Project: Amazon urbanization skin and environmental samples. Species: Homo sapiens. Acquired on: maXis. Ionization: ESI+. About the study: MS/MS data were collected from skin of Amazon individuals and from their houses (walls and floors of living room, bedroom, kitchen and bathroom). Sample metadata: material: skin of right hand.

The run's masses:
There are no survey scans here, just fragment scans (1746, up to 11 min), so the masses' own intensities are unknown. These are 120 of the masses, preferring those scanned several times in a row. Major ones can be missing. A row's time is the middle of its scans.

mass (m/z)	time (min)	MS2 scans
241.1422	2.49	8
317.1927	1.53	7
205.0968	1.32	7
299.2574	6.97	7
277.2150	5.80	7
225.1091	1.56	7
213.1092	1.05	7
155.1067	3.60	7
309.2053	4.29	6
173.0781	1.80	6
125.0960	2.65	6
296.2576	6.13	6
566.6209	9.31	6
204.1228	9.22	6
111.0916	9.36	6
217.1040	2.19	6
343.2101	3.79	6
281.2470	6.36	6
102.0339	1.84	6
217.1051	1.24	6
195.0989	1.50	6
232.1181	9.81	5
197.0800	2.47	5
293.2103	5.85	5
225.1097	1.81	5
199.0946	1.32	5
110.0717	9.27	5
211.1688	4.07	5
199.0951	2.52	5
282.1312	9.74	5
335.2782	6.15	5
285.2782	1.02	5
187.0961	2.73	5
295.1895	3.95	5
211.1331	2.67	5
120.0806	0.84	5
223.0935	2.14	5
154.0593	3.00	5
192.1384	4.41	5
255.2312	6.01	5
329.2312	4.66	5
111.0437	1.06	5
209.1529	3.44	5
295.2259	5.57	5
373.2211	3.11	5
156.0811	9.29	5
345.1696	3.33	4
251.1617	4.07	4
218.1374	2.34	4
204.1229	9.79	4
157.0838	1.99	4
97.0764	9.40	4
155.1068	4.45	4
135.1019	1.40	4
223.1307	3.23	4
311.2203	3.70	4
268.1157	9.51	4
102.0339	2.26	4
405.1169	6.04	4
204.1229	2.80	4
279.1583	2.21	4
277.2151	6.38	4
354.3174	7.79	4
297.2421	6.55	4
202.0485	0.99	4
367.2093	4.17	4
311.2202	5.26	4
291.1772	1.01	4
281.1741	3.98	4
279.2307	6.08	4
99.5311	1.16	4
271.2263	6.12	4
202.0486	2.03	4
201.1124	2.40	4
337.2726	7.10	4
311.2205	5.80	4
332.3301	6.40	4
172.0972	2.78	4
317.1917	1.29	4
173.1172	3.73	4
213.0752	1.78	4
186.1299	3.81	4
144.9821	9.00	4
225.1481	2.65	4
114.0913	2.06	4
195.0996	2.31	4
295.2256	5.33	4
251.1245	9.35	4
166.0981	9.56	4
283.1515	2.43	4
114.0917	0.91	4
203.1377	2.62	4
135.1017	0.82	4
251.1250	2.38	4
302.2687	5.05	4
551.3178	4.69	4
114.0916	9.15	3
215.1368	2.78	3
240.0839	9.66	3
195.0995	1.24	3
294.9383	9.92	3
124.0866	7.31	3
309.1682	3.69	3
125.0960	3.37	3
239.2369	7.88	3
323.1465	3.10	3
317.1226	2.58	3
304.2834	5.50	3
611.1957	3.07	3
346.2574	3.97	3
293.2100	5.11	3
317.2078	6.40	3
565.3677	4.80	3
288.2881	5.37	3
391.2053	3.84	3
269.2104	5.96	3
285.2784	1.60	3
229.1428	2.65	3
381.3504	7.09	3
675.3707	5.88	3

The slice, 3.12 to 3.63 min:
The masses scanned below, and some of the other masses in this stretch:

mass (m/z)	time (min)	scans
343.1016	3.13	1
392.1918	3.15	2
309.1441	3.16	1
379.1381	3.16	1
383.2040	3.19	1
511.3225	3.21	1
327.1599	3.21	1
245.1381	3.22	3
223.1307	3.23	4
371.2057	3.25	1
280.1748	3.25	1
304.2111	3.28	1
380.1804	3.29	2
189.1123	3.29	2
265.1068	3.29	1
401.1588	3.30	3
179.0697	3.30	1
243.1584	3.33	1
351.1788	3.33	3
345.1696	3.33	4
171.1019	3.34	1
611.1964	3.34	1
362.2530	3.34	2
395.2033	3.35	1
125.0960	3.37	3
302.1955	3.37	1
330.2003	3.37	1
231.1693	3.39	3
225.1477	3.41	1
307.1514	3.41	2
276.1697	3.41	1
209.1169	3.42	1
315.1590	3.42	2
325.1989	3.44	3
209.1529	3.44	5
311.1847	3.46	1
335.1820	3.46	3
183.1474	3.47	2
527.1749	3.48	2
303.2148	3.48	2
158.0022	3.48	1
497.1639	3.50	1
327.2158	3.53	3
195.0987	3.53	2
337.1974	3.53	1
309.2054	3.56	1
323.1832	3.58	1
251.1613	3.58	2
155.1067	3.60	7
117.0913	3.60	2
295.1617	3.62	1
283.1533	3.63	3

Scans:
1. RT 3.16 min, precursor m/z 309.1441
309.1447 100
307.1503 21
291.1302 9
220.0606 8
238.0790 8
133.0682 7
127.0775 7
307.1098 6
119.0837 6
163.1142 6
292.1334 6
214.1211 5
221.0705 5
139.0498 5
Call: Small ions: 139.0498 C6H7N2O2+.

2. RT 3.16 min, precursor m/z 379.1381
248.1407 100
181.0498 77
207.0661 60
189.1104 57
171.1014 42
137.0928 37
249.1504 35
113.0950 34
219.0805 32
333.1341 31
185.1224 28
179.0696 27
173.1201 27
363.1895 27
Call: Ion formula probably C19H23O8+.

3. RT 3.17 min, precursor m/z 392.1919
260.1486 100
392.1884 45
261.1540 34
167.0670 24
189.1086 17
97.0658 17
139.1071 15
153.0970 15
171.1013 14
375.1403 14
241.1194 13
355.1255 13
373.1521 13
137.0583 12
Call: Mass differences fit C5H8O4 to 260.1486. Small ions: 97.0658 C6H9O+.

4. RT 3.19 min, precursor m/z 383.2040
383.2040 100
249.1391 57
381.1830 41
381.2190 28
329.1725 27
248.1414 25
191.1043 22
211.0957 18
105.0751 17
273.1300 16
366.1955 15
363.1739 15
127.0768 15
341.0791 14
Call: Mass differences fit 3 H2O to 329.1725.

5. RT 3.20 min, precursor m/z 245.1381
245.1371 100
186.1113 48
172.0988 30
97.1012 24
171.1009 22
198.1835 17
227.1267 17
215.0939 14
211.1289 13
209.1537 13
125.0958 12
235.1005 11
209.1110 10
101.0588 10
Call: The ion is C12H21O5+. A better scan would help confirm this.

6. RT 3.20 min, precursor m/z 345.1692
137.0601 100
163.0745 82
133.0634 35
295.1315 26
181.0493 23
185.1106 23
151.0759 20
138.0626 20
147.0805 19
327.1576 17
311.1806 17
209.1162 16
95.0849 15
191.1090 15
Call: The ion is C20H25O5+.
Fragment ions: 95.0849 = C7H11+ | 137.0601 = C8H9O2+ | 147.0805 = C10H11O+ (C10H14O4 lost) | 151.0759 = C9H11O2+ (C11H14O3 lost) | 163.0745 = C10H11O2+ (C10H14O3 lost) | 181.0493 = C9H9O4+ (C11H16O lost) | 209.1162 = C12H17O3+ (C8H8O2 lost) | 295.1315 = C19H19O3+ | 327.1576 = C20H23O4+ (H2O lost)

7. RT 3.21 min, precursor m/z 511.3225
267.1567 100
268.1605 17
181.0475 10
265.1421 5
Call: The ion is C26H48NaO8+.
Fragment ions: 181.0475 = C7H10NaO4+ | 267.1567 = C13H24NaO4+

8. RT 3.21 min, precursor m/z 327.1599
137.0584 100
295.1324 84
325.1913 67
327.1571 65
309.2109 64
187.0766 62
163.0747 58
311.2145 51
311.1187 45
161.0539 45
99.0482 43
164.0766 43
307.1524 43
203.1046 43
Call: C20H23O4+; most likely C20H22O4 as [M+H]+. No structure assigned. Much of the strong signal is not assigned to this ion.

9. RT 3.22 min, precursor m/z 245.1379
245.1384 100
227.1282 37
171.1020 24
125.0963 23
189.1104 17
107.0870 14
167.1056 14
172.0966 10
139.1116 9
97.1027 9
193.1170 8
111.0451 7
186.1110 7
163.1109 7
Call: The ion is C12H21O5+.

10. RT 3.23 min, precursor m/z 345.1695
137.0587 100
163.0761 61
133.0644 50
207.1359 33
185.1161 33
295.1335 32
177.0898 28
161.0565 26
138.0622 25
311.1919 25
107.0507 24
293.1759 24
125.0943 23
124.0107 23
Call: C20H25O5+; most likely C20H24O5 as [M+H]+. No structure assigned. Much of the strong signal is not assigned to this ion.

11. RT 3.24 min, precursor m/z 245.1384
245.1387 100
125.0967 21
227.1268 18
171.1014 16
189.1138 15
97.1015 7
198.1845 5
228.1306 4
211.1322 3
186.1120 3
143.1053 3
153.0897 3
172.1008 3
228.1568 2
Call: The ion is C12H21O5+.
Fragment ions: 97.1015 = C7H13+ (C5H8O5 lost) | 125.0967 = C8H13O+ (C4H8O4 lost) | 171.1014 = C9H15O3+ (C3H6O2 lost) | 227.1268 = C12H19O4+ (H2O lost) | 245.1387 = C12H21O5+ precursor

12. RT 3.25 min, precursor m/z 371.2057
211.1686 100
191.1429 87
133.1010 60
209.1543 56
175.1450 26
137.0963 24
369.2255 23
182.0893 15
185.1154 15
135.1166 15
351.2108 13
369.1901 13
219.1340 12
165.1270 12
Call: Ion formula probably C19H31O7+.
Fragment ions: 133.1010 = C10H13+ | 135.1166 = C10H15+ | 137.0963 = C9H13O+ | 165.1270 = C11H17O+ | 191.1429 = C13H19O+ (C6H12O6 lost) | 209.1543 = C13H21O2+ (C6H10O5 lost) | 211.1686 = C13H23O2+ (C6H8O5 lost)

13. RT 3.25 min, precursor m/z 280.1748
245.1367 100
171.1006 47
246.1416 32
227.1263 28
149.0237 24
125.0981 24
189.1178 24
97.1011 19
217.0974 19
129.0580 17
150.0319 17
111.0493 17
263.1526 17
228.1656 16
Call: Mass differences fit H2O + NH3 to 245.1367. Small ions: 97.1011 C7H13+.

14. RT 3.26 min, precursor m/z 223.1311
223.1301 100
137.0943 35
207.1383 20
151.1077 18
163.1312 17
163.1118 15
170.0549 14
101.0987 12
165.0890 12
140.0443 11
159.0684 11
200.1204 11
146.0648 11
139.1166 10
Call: Unknown.

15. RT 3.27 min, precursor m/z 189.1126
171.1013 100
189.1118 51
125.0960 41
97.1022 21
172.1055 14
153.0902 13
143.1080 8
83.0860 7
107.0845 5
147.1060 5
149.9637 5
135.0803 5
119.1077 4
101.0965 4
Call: C9H16O4, [M+H]+: Azelaic acid or an isomer (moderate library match). O=C(O)CCCCCCCC(=O)O.
Fragment ions: 83.0860 = C6H11+ (C3H6O4 lost) | 97.1022 = C7H13+ (C2H4O4 lost) | 101.0965 = C6H13O+ (C3H4O3 lost) | 107.0845 = C8H11+ | 119.1077 = C6H15O2+ (C3H2O2 lost) | 125.0960 = C8H13O+ (CH2O2 + H2O lost) | 135.0803 = C9H11O+ (3 H2O lost) | 153.0902 = C9H13O2+ (2 H2O lost) | 171.1013 = C9H15O3+ (H2O lost) | 189.1118 = C9H17O4+ precursor

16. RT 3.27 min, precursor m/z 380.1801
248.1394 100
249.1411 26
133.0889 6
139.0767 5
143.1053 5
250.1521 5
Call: Tentatively CCCCCC(=O)Cc1cnc2ccn(C3OC(CO)C(O)C3O)c(=O)n12 (C18H25N3O6, [M+H]+). A better scan would help confirm this.
Fragment ions: 248.1394 = C13H18N3O2+ (C5H8O4 lost)
Possible structures for C18H25N3O6 [M+H]+ (probability): CCCCCC(=O)Cc1cnc2ccn(C3OC(CO)C(O)C3O)c(=O)n12 0.56 | something else 0.44

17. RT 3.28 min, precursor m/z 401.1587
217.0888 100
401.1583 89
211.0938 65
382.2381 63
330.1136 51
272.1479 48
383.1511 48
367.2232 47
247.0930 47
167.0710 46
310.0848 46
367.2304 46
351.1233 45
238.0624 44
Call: Ion formula probably C22H25O7+. Much of the strong signal is not assigned to this ion.

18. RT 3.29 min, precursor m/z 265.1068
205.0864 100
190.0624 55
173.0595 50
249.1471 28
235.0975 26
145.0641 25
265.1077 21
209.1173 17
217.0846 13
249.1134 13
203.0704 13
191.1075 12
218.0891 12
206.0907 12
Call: The ion is C14H17O5+.
Fragment ions: 145.0641 = C10H9O+ (C4H8O4 lost) | 173.0595 = C11H9O2+ (C3H8O3 lost) | 190.0624 = C11H10O3+• | 191.1075 = C12H15O2+ (C2H2O3 lost) | 203.0704 = C12H11O3+ (C2H6O2 lost) | 205.0864 = C12H13O3+ (C2H4O2 lost) | 209.1173 = C12H17O3+ (C2O2 lost) | 217.0846 = C13H13O3+ (CH4O2 lost) | 235.0975 = C13H15O4+ (CH2O lost) | 265.1077 = C14H17O5+ precursor

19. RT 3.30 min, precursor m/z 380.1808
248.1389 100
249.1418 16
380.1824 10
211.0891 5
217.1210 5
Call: Tentatively CCCCCC(=O)Cc1cnc2ccn(C3OC(CO)C(O)C3O)c(=O)n12 (C18H25N3O6, [M+H]+).
Fragment ions: 248.1389 = C13H18N3O2+ (C5H8O4 lost) | 380.1824 = C18H26N3O6+ precursor
Possible structures for C18H25N3O6 [M+H]+ (probability): CCCCCC(=O)Cc1cnc2ccn(C3OC(CO)C(O)C3O)c(=O)n12 0.56 | something else 0.44

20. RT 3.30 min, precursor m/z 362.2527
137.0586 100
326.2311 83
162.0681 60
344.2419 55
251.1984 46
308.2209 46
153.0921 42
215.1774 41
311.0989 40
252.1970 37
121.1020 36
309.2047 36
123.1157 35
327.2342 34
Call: Ion formula probably C18H36NO6+. The call may need more than this one scan.

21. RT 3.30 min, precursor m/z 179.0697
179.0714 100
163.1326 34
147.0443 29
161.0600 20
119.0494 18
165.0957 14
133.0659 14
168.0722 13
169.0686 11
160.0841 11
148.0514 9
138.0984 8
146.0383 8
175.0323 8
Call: C10H11O3+; most likely C10H10O3 as [M+H]+. No structure assigned.

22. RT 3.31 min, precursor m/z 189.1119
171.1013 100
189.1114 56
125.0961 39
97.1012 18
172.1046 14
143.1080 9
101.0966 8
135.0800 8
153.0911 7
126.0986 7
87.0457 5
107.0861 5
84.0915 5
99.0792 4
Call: [M+H]+ of Azelaic acid (C9H16O4); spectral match. O=C(O)CCCCCCCC(=O)O Shorthand FA 9:1;O2. Isomers are not excluded.
Fragment ions: 97.1012 = C7H13+ (C2H4O4 lost) | 101.0966 = C6H13O+ (C3H4O3 lost) | 107.0861 = C8H11+ | 125.0961 = C8H13O+ (CH2O2 + H2O lost) | 135.0800 = C9H11O+ (3 H2O lost) | 153.0911 = C9H13O2+ (2 H2O lost) | 171.1013 = C9H15O3+ (H2O lost) | 189.1114 = C9H17O4+ precursor

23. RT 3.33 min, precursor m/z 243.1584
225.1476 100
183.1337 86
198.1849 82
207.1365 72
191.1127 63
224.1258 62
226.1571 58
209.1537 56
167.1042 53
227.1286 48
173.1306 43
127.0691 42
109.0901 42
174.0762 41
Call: Ion formula probably C13H23O4+. Much of the strong signal is not assigned to this ion.

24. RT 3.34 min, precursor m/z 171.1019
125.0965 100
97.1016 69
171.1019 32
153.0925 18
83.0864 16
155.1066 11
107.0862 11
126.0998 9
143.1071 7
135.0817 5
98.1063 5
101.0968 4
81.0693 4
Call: The ion is C9H15O3+.
Fragment ions: 81.0693 = C6H9+ (C3H6O3 lost) | 83.0864 = C6H11+ (C3H4O3 lost) | 97.1016 = C7H13+ (C2H2O3 lost) | 101.0968 = C6H13O+ (C3H2O2 lost) | 107.0862 = C8H11+ (CH2O2 + H2O lost) | 125.0965 = C8H13O+ (CH2O2 lost) | 143.1071 = C8H15O2+ (CO lost) | 171.1019 = C9H15O3+ precursor

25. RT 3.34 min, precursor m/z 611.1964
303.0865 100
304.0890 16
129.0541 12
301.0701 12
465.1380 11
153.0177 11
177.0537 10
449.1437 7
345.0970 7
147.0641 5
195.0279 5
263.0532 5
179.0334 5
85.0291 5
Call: Tentative: Hesperidin (C28H34O15, [M+H]+), C1C(=O)c2c(O)cc(OC3OC(COC4OC(C)C(O)C(O)C4O)C(O)C(O)C3O)cc2OC1c1ccc(OC)c(O)c1, or a close isomer. The spectrum does not separate it from Neohesperidin (COc1ccc(C2CC(=O)c3c(O)cc(OC4OC(CO)C(O)C(O)C4OC4OC(C)C(O)C(O)C4O)cc3O2)cc1O).
Fragment ions: 85.0291 = C4H5O2+ | 129.0541 = C6H9O3+ | 147.0641 = C6H11O4+ | 153.0177 = C7H5O4+ | 177.0537 = C10H9O3+ | 179.0334 = C9H7O4+ | 195.0279 = C9H7O5+ | 263.0532 = C13H11O6+ | 303.0865 = C16H15O6+ | 345.0970 = C18H17O7+ | 449.1437 = C22H25O10+ (C6H10O5 lost) | 465.1380 = C22H25O11+ (C6H10O4 lost)

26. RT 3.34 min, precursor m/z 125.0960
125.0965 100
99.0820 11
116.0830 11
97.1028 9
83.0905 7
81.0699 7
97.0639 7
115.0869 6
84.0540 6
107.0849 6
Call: The ion is C8H13O+. A better scan would help confirm this.

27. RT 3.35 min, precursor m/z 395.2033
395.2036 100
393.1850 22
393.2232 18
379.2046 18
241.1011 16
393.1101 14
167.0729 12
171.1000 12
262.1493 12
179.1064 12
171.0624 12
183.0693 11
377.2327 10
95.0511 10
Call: The ion is C19H32NaO7+. Another ion of the same compound would help confirm this.

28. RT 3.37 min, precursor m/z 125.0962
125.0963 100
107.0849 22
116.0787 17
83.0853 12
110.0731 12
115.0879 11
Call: The ion is C8H13O+. May be an in-source fragment.
Fragment ions: 83.0853 = C6H11+ (C2H2O lost) | 107.0849 = C8H11+ (H2O lost) | 125.0963 = C8H13O+ precursor

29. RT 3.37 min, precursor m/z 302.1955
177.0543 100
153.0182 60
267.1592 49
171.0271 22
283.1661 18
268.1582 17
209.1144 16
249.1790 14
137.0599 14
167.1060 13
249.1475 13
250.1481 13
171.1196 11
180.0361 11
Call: Mass differences fit H2O + NH3 to 267.1592.

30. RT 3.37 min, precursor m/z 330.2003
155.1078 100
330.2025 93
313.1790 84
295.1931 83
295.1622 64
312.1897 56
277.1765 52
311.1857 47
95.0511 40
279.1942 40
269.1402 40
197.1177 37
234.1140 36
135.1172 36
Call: Mass differences fit H2O to 312.1897, H2O + NH3 to 295.1622. Small ions: 135.1172 C10H15+.

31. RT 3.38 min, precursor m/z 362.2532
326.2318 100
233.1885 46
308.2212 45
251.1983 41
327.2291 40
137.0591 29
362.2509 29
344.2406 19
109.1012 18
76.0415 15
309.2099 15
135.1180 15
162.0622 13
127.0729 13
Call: Ion formula probably C18H36NO6+.
Fragment ions: 109.1012 = C8H13+ | 137.0591 = C8H9O2+ | 233.1885 = C16H25O+ | 308.2212 = C18H30NO3+ (3 H2O lost) | 326.2318 = C18H32NO4+ (2 H2O lost) | 344.2406 = C18H34NO5+ (H2O lost) | 362.2509 = C18H36NO6+ precursor

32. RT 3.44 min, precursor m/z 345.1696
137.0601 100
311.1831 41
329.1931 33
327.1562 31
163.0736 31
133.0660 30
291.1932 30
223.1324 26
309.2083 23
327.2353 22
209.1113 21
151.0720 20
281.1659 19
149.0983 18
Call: C20H25O5+; most likely C20H24O5 as [M+H]+. No structure assigned. Much of the strong signal is not assigned to this ion.

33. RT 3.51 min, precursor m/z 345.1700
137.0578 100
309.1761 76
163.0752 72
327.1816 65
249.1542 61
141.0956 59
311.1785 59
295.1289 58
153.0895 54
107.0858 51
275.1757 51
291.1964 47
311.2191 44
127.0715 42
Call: Ion formula probably C20H25O5+. Much of the strong signal is not assigned to this ion.

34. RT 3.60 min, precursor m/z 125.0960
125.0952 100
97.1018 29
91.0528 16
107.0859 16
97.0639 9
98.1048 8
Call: The ion is C8H13O+.
Fragment ions: 97.0639 = C6H9O+ (C2H4 lost) | 97.1018 = C7H13+ (CO lost) | 107.0859 = C8H11+ (H2O lost) | 125.0952 = C8H13O+ precursor
Possible structures (probability): ethyl 3-hexenoate, CCC=CCC(=O)OCC as [M+H-H2O]+ 0.25 | 2,3,4-trimethylcyclopent-3-en-1-one, CC1=C(C)C(C)C(=O)C1 as [M+H]+ 0.04 | 1-(1,2-dimethyl-3-methylidenecyclopropyl)ethanone, C=C1C(C)C1(C)C(C)=O as [M+H]+ 0.04 | 5-Methyl-3-methylene-5-hexen-2-one, C=C(C)CC(=C)C(C)=O as [M+H]+ 0.03 | something else 0.64

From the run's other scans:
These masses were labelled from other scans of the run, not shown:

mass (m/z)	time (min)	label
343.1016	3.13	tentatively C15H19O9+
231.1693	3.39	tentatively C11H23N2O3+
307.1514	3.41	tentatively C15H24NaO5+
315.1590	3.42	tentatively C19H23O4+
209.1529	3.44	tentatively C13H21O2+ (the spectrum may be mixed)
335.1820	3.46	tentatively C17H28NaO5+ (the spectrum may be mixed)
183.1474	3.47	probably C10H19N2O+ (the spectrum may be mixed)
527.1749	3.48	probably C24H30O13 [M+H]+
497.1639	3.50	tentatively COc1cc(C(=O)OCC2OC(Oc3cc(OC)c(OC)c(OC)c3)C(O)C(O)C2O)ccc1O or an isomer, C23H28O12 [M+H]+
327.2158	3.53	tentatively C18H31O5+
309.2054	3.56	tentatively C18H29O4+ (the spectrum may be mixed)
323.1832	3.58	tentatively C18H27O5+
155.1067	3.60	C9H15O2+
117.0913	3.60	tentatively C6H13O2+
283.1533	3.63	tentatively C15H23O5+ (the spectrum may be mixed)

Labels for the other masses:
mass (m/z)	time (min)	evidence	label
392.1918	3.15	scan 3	unknown
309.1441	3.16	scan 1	unknown
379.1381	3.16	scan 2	tentatively C19H23O8+
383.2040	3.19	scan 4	unknown
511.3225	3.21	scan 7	C26H48NaO8+
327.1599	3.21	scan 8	probably C20H22O4 [M+H]+ (the spectrum may be mixed)
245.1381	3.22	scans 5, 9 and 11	probably C12H21O5+
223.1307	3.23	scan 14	unknown
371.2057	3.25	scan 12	tentatively C19H31O7+
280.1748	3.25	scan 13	unknown
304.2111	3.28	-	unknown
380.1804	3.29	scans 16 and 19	tentatively CCCCCC(=O)Cc1cnc2ccn(C3OC(CO)C(O)C3O)c(=O)n12, C18H25N3O6 [M+H]+
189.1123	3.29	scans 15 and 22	putatively Azelaic acid, C9H16O4 [M+H]+
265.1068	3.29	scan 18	C14H17O5+
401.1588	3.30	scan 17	tentatively C22H25O7+ (the spectrum may be mixed)
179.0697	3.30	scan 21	probably C10H10O3 [M+H]+
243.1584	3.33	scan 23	tentatively C13H23O4+ (the spectrum may be mixed)
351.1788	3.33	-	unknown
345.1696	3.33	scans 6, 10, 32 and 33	probably C20H24O5 [M+H]+ (the spectrum may be mixed)
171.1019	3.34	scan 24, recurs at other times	C9H15O3+ (perhaps background, or a peak's tail)
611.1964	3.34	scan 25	tentatively Hesperidin or an isomer, C28H34O15 [M+H]+
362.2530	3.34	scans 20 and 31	tentatively C18H36NO6+
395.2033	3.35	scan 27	probably C19H32NaO7+
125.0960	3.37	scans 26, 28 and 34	probably C8H13O+
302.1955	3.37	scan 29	unknown
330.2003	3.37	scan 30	unknown
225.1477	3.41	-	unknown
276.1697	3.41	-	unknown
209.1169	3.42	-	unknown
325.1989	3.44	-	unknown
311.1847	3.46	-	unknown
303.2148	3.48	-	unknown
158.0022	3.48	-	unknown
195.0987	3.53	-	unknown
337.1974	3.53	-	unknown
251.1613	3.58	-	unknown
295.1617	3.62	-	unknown